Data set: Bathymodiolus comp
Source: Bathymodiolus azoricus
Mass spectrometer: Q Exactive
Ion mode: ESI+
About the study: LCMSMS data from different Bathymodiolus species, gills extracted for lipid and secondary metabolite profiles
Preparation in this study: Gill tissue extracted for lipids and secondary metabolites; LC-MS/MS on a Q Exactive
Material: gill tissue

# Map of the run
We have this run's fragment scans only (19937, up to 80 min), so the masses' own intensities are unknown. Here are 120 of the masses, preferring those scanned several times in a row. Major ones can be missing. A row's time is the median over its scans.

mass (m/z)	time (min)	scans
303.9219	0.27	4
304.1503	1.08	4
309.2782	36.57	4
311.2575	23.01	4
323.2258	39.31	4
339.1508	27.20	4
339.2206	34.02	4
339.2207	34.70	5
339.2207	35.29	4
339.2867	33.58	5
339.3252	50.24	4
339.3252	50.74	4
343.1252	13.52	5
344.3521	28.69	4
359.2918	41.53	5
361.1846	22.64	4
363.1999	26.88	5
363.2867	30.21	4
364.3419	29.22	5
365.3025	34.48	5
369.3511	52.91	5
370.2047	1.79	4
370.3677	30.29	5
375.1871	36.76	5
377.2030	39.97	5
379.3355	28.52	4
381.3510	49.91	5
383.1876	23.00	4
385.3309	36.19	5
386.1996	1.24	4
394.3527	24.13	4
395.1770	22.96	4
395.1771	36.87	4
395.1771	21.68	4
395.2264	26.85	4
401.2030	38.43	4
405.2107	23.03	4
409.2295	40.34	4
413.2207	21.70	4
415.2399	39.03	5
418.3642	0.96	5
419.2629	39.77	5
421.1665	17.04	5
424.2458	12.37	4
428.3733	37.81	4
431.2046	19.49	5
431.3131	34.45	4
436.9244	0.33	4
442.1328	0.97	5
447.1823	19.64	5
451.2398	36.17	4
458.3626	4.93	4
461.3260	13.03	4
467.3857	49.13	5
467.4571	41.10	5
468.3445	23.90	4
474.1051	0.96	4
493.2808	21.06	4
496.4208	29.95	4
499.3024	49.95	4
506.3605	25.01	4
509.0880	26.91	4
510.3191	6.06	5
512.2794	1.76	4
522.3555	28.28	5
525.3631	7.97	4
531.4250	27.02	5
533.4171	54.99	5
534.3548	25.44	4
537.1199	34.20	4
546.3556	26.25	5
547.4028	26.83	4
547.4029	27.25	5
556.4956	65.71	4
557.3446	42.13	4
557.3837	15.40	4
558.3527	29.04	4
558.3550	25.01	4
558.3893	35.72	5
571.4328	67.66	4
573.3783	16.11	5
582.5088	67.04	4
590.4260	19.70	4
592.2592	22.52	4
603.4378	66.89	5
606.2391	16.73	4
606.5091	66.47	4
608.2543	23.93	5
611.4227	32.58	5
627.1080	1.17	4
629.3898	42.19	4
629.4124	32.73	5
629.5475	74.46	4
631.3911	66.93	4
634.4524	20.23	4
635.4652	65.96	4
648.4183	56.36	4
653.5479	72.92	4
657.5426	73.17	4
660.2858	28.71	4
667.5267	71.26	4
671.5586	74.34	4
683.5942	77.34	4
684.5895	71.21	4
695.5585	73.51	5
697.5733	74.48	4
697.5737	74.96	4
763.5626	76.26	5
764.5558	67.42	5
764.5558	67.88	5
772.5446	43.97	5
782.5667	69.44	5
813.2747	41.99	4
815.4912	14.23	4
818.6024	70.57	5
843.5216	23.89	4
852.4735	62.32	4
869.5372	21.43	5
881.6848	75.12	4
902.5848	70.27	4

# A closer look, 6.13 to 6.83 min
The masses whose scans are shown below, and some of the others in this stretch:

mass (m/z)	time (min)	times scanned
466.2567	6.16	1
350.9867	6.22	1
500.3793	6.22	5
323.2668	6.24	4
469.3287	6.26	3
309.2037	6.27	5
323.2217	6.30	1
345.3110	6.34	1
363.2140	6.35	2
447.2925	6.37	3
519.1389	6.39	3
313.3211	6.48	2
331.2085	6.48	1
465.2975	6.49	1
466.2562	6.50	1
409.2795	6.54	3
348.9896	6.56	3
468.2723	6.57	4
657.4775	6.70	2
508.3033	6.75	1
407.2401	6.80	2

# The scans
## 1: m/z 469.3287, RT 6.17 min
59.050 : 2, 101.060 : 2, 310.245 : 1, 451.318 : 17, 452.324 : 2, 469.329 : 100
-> Ion C28H46NaO4+, likely [M+Na]+ of C28H46O4; structure open.
Assigned peaks:
469.329: C28H46NaO4+ (precursor)
451.318: C28H44NaO3+ (H2O lost)
101.060: C5H9O2+
59.050: C3H7O+

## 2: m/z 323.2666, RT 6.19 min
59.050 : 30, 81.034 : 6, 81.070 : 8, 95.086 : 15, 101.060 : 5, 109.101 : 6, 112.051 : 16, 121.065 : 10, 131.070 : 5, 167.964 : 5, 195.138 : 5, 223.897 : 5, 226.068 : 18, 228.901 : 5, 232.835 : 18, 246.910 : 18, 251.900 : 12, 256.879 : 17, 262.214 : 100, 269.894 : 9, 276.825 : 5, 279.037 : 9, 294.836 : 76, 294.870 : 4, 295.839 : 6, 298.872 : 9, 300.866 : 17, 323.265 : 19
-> Ion formula probably C17H36N2NaO2+.

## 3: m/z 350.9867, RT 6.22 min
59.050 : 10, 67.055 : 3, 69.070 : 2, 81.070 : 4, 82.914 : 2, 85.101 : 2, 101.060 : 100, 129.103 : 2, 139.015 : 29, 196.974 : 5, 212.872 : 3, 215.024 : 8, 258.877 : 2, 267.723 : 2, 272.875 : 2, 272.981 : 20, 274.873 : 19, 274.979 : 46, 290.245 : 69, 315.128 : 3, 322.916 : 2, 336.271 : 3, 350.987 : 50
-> By mass alone: 101.060 C5H9O2+, 59.050 C3H7O+.

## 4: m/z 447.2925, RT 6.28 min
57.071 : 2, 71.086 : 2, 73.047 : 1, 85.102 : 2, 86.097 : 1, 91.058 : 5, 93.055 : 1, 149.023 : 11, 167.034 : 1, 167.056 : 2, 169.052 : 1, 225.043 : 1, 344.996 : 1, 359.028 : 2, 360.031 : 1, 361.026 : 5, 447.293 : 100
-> The ion is C21H44NaO8+. Another ion of the same compound would help confirm this.

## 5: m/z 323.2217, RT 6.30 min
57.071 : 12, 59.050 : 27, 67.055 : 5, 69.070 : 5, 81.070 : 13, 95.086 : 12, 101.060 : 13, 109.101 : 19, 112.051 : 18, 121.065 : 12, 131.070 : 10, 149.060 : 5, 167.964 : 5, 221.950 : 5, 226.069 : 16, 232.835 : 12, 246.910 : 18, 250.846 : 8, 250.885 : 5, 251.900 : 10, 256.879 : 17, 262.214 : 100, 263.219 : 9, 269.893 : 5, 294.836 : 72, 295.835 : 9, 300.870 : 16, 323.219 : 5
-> By mass alone: 131.070 C6H11O3+, 121.065 C8H9O+, 112.051 C4H6N3O+, 109.101 C8H13+, 101.060 C5H9O2+, 95.086 C7H11+, 81.070 C6H9+, 67.055 C5H7+, 59.050 C3H7O+, 57.071 C4H9+.

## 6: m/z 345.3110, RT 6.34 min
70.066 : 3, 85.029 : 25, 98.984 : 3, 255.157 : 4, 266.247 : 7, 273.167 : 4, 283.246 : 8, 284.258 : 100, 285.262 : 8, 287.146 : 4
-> Candidate ion formulas, none certain: C19H41N2O3+ 0.53. If right, neutral C19H40N2O3, [M+H]+. Assuming C19H41N2O3+: fragment formulas: 284.258 C17H34NO2+, 85.029 C4H5O2+.

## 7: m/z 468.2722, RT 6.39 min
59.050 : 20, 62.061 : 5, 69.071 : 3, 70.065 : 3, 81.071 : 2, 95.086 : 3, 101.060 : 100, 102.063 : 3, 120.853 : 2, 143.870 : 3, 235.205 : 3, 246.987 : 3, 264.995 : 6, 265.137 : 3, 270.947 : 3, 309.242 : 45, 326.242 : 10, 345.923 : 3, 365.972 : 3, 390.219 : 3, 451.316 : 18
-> Ion formula probably C21H43NO8P+. Likely class: Glycerophospholipids.
Assigned peaks:
101.060: C5H9O2+
62.061: C2H8NO+
59.050: C3H7O+

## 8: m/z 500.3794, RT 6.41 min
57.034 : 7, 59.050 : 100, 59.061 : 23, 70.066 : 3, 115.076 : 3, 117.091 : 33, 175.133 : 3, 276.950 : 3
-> [M+NH4]+ of C24H50O9, probably PPG (8), CC(O)COC(C)COC(C)COC(C)COC(C)COC(C)COC(C)COC(C)CO. Likely class: Organooxygen compounds.
Assigned peaks:
117.091: C6H13O2+
59.050: C3H7O+
57.034: C3H5O+
Chance of each structure for C24H50O9 [M+NH4]+:
PPG (8), CC(O)COC(C)COC(C)COC(C)COC(C)COC(C)COC(C)COC(C)CO 70%
CC(O)COC(C)COC(C)COC(C)COCC(C)OCC(C)OCC(C)OCC(C)O 6%
other 24%

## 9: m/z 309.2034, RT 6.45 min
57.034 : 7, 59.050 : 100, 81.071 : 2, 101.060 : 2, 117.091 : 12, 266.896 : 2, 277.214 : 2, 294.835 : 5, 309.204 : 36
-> Ion formula probably C16H30NaO4+. The call may need more than this one scan.
Assigned peaks:
309.204: C16H30NaO4+ (precursor)
117.091: C6H13O2+
59.050: C3H7O+
57.034: C3H5O+
Chance of each structure for C16H30O4 [M+Na]+:
3-butanoyloxydodecanoic acid, CCCCCCCCCC(CC(=O)O)OC(=O)CCC 24%
other 76%

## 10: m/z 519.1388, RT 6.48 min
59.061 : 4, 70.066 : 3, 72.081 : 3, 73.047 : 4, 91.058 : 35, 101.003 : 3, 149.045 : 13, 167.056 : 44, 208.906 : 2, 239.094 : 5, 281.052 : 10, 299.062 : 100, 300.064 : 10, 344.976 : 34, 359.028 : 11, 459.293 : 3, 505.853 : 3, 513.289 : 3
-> Reads as siloxane background ion.

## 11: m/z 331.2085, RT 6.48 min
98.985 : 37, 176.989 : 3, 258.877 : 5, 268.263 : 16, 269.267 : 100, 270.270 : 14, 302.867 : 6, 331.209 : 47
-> The ion is C15H32NaO6+. Another ion of the same compound would help confirm this. Much of the strong signal is not assigned to this ion.

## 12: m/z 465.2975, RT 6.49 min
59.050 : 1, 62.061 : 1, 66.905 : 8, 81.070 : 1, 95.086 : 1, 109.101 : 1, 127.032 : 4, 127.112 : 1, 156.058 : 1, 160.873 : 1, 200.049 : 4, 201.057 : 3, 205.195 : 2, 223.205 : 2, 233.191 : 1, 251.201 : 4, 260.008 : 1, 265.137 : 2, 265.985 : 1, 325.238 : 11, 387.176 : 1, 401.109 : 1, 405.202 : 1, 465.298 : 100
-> The ion is C28H42NaO4+. Another ion of the same compound would help confirm this.

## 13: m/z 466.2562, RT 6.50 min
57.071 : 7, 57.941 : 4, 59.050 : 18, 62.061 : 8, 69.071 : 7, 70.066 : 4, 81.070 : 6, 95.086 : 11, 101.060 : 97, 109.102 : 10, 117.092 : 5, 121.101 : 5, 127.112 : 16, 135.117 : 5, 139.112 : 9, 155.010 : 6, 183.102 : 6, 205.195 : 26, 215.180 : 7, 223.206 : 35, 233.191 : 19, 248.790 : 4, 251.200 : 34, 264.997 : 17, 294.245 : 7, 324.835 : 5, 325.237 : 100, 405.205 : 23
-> Ion formula probably C21H41NO8P+. Likely class: Glycerophospholipids.
Assigned peaks:
405.205: C19H34O7P+ (C2H7NO lost)
325.237: C19H33O4+
294.245: C18H32NO2+
233.191: C16H25O+
223.206: C15H27O+
215.180: C16H23+
205.195: C15H25+
183.102: C10H15O3+
155.010: C3H8O5P+
139.112: C9H15O+
135.117: C10H15+
127.112: C8H15O+
121.101: C9H13+
117.092: C6H13O2+
109.102: C8H13+
101.060: C5H9O2+
95.086: C7H11+
81.070: C6H9+
70.066: C4H8N+
69.071: C5H9+
62.061: C2H8NO+
59.050: C3H7O+
57.071: C4H9+

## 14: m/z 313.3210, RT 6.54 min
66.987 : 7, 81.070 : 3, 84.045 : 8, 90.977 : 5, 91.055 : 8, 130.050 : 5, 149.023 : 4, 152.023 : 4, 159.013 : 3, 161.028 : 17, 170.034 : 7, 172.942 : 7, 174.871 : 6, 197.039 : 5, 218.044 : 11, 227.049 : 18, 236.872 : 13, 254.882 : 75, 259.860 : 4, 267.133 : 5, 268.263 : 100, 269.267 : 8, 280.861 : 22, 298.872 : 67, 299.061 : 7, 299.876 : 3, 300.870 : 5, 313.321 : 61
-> Tentatively N-[3-(dimethylamino)propyl]tetradecanamide, CCCCCCCCCCCCCC(=O)NCCCN(C)C or a related isomer (C19H40N2O, [M+H]+). Much of the strong signal is not assigned to this ion.

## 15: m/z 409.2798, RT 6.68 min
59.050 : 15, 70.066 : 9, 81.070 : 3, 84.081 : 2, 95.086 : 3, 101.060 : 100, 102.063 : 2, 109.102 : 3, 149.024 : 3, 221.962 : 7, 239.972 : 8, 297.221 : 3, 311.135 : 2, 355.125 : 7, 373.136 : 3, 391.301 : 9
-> The ion is C20H41O8+. This scan alone may not settle the call.
Assigned peaks:
101.060: C5H9O2+
59.050: C3H7O+
Chance of each structure for C20H40O8 [M+H]+:
CC(=O)OCC(C)OCC(C)OCC(C)OCC(C)OCC(C)OCC(C)O (in silico) 9%
CC(=O)OC(C)COC(C)COC(C)COC(C)COC(C)COC(C)CO (in silico) 6%
other 85%

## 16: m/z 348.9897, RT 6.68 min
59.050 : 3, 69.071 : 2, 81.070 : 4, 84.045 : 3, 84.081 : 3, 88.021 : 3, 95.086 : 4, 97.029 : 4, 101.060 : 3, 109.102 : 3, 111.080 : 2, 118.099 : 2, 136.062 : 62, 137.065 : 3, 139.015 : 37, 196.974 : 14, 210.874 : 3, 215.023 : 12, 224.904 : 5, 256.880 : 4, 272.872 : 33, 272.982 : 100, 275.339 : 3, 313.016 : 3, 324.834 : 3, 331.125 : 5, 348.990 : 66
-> [M+Na]+ of C9H18Cl3O4P; best candidate, uncertain: Tris(1-chloro-2-propyl)phosphate, CC(CCl)OP(=O)(OC(C)CCl)OC(C)CCl.

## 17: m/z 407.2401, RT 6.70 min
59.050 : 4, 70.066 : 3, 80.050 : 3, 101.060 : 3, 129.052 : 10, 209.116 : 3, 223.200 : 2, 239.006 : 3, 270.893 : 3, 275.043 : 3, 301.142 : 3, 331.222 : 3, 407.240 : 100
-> By mass alone: 101.060 C5H9O2+, 80.050 C5H6N+, 70.066 C4H8N+, 59.050 C3H7O+. Often a marker: 70.066 (proline immonium); isomers are possible.

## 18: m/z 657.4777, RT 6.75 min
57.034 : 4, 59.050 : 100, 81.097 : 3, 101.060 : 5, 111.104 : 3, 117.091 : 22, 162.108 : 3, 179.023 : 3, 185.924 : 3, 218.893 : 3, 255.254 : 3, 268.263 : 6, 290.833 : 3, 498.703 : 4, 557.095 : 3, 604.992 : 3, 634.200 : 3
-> Tentatively PPG (11), CC(O)COC(C)COC(C)COC(C)COC(C)COC(C)COC(C)COC(C)COC(C)COC(C)COC(C)CO or a related isomer (C33H68O12, [M+H]+). The call may need more than this one scan.
Assigned peaks:
117.091: C6H13O2+
101.060: C5H9O2+
59.050: C3H7O+
Chance of each structure for C33H68O12 [M+H]+:
PPG (11), CC(O)COC(C)COC(C)COC(C)COC(C)COC(C)COC(C)COC(C)COC(C)COC(C)COC(C)CO 43%
other 57%

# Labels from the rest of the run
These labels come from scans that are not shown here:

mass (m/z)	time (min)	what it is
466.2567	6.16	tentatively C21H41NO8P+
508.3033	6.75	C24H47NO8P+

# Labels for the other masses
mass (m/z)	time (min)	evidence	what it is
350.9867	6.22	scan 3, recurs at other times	unlabelled (perhaps background, or a peak's tail)
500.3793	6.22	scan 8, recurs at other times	likely PPG (8), C24H50O9 [M+NH4]+, usually a lab contaminant (perhaps background, or a peak's tail)
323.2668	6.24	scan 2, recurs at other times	tentatively C17H36N2NaO2+ (perhaps background, or a peak's tail)
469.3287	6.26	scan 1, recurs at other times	probably C28H46O4 [M+Na]+ (perhaps background, or a peak's tail)
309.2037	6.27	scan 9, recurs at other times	tentatively C16H30NaO4+ (perhaps background, or a peak's tail)
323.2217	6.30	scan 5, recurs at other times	unlabelled (perhaps background, or a peak's tail)
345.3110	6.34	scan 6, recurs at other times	unlabelled (perhaps background, or a peak's tail)
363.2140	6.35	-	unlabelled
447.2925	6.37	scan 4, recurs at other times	probably C21H44NaO8+ (perhaps background, or a peak's tail)
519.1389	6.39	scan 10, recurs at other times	probably a siloxane background ion (perhaps background, or a peak's tail)
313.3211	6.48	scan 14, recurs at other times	tentatively N-[3-(dimethylamino)propyl]tetradecanamide or an isomer, C19H40N2O [M+H]+ (the spectrum may be mixed), usually a lab contaminant (perhaps background, or a peak's tail)
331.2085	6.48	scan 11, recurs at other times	probably C15H32NaO6+ (the spectrum may be mixed) (perhaps background, or a peak's tail)
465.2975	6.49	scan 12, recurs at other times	probably C28H42NaO4+ (perhaps background, or a peak's tail)
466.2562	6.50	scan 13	tentatively C21H41NO8P+
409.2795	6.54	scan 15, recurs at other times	probably C20H41O8+ (perhaps background, or a peak's tail)
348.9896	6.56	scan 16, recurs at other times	tentatively Tris(1-chloro-2-propyl)phosphate, C9H18Cl3O4P [M+Na]+, usually a lab contaminant (perhaps background, or a peak's tail)
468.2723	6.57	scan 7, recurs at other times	tentatively C21H43NO8P+ (perhaps background, or a peak's tail)
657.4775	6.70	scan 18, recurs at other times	tentatively PPG (11) or an isomer, C33H68O12 [M+H]+, usually a lab contaminant (perhaps background, or a peak's tail)
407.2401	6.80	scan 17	unlabelled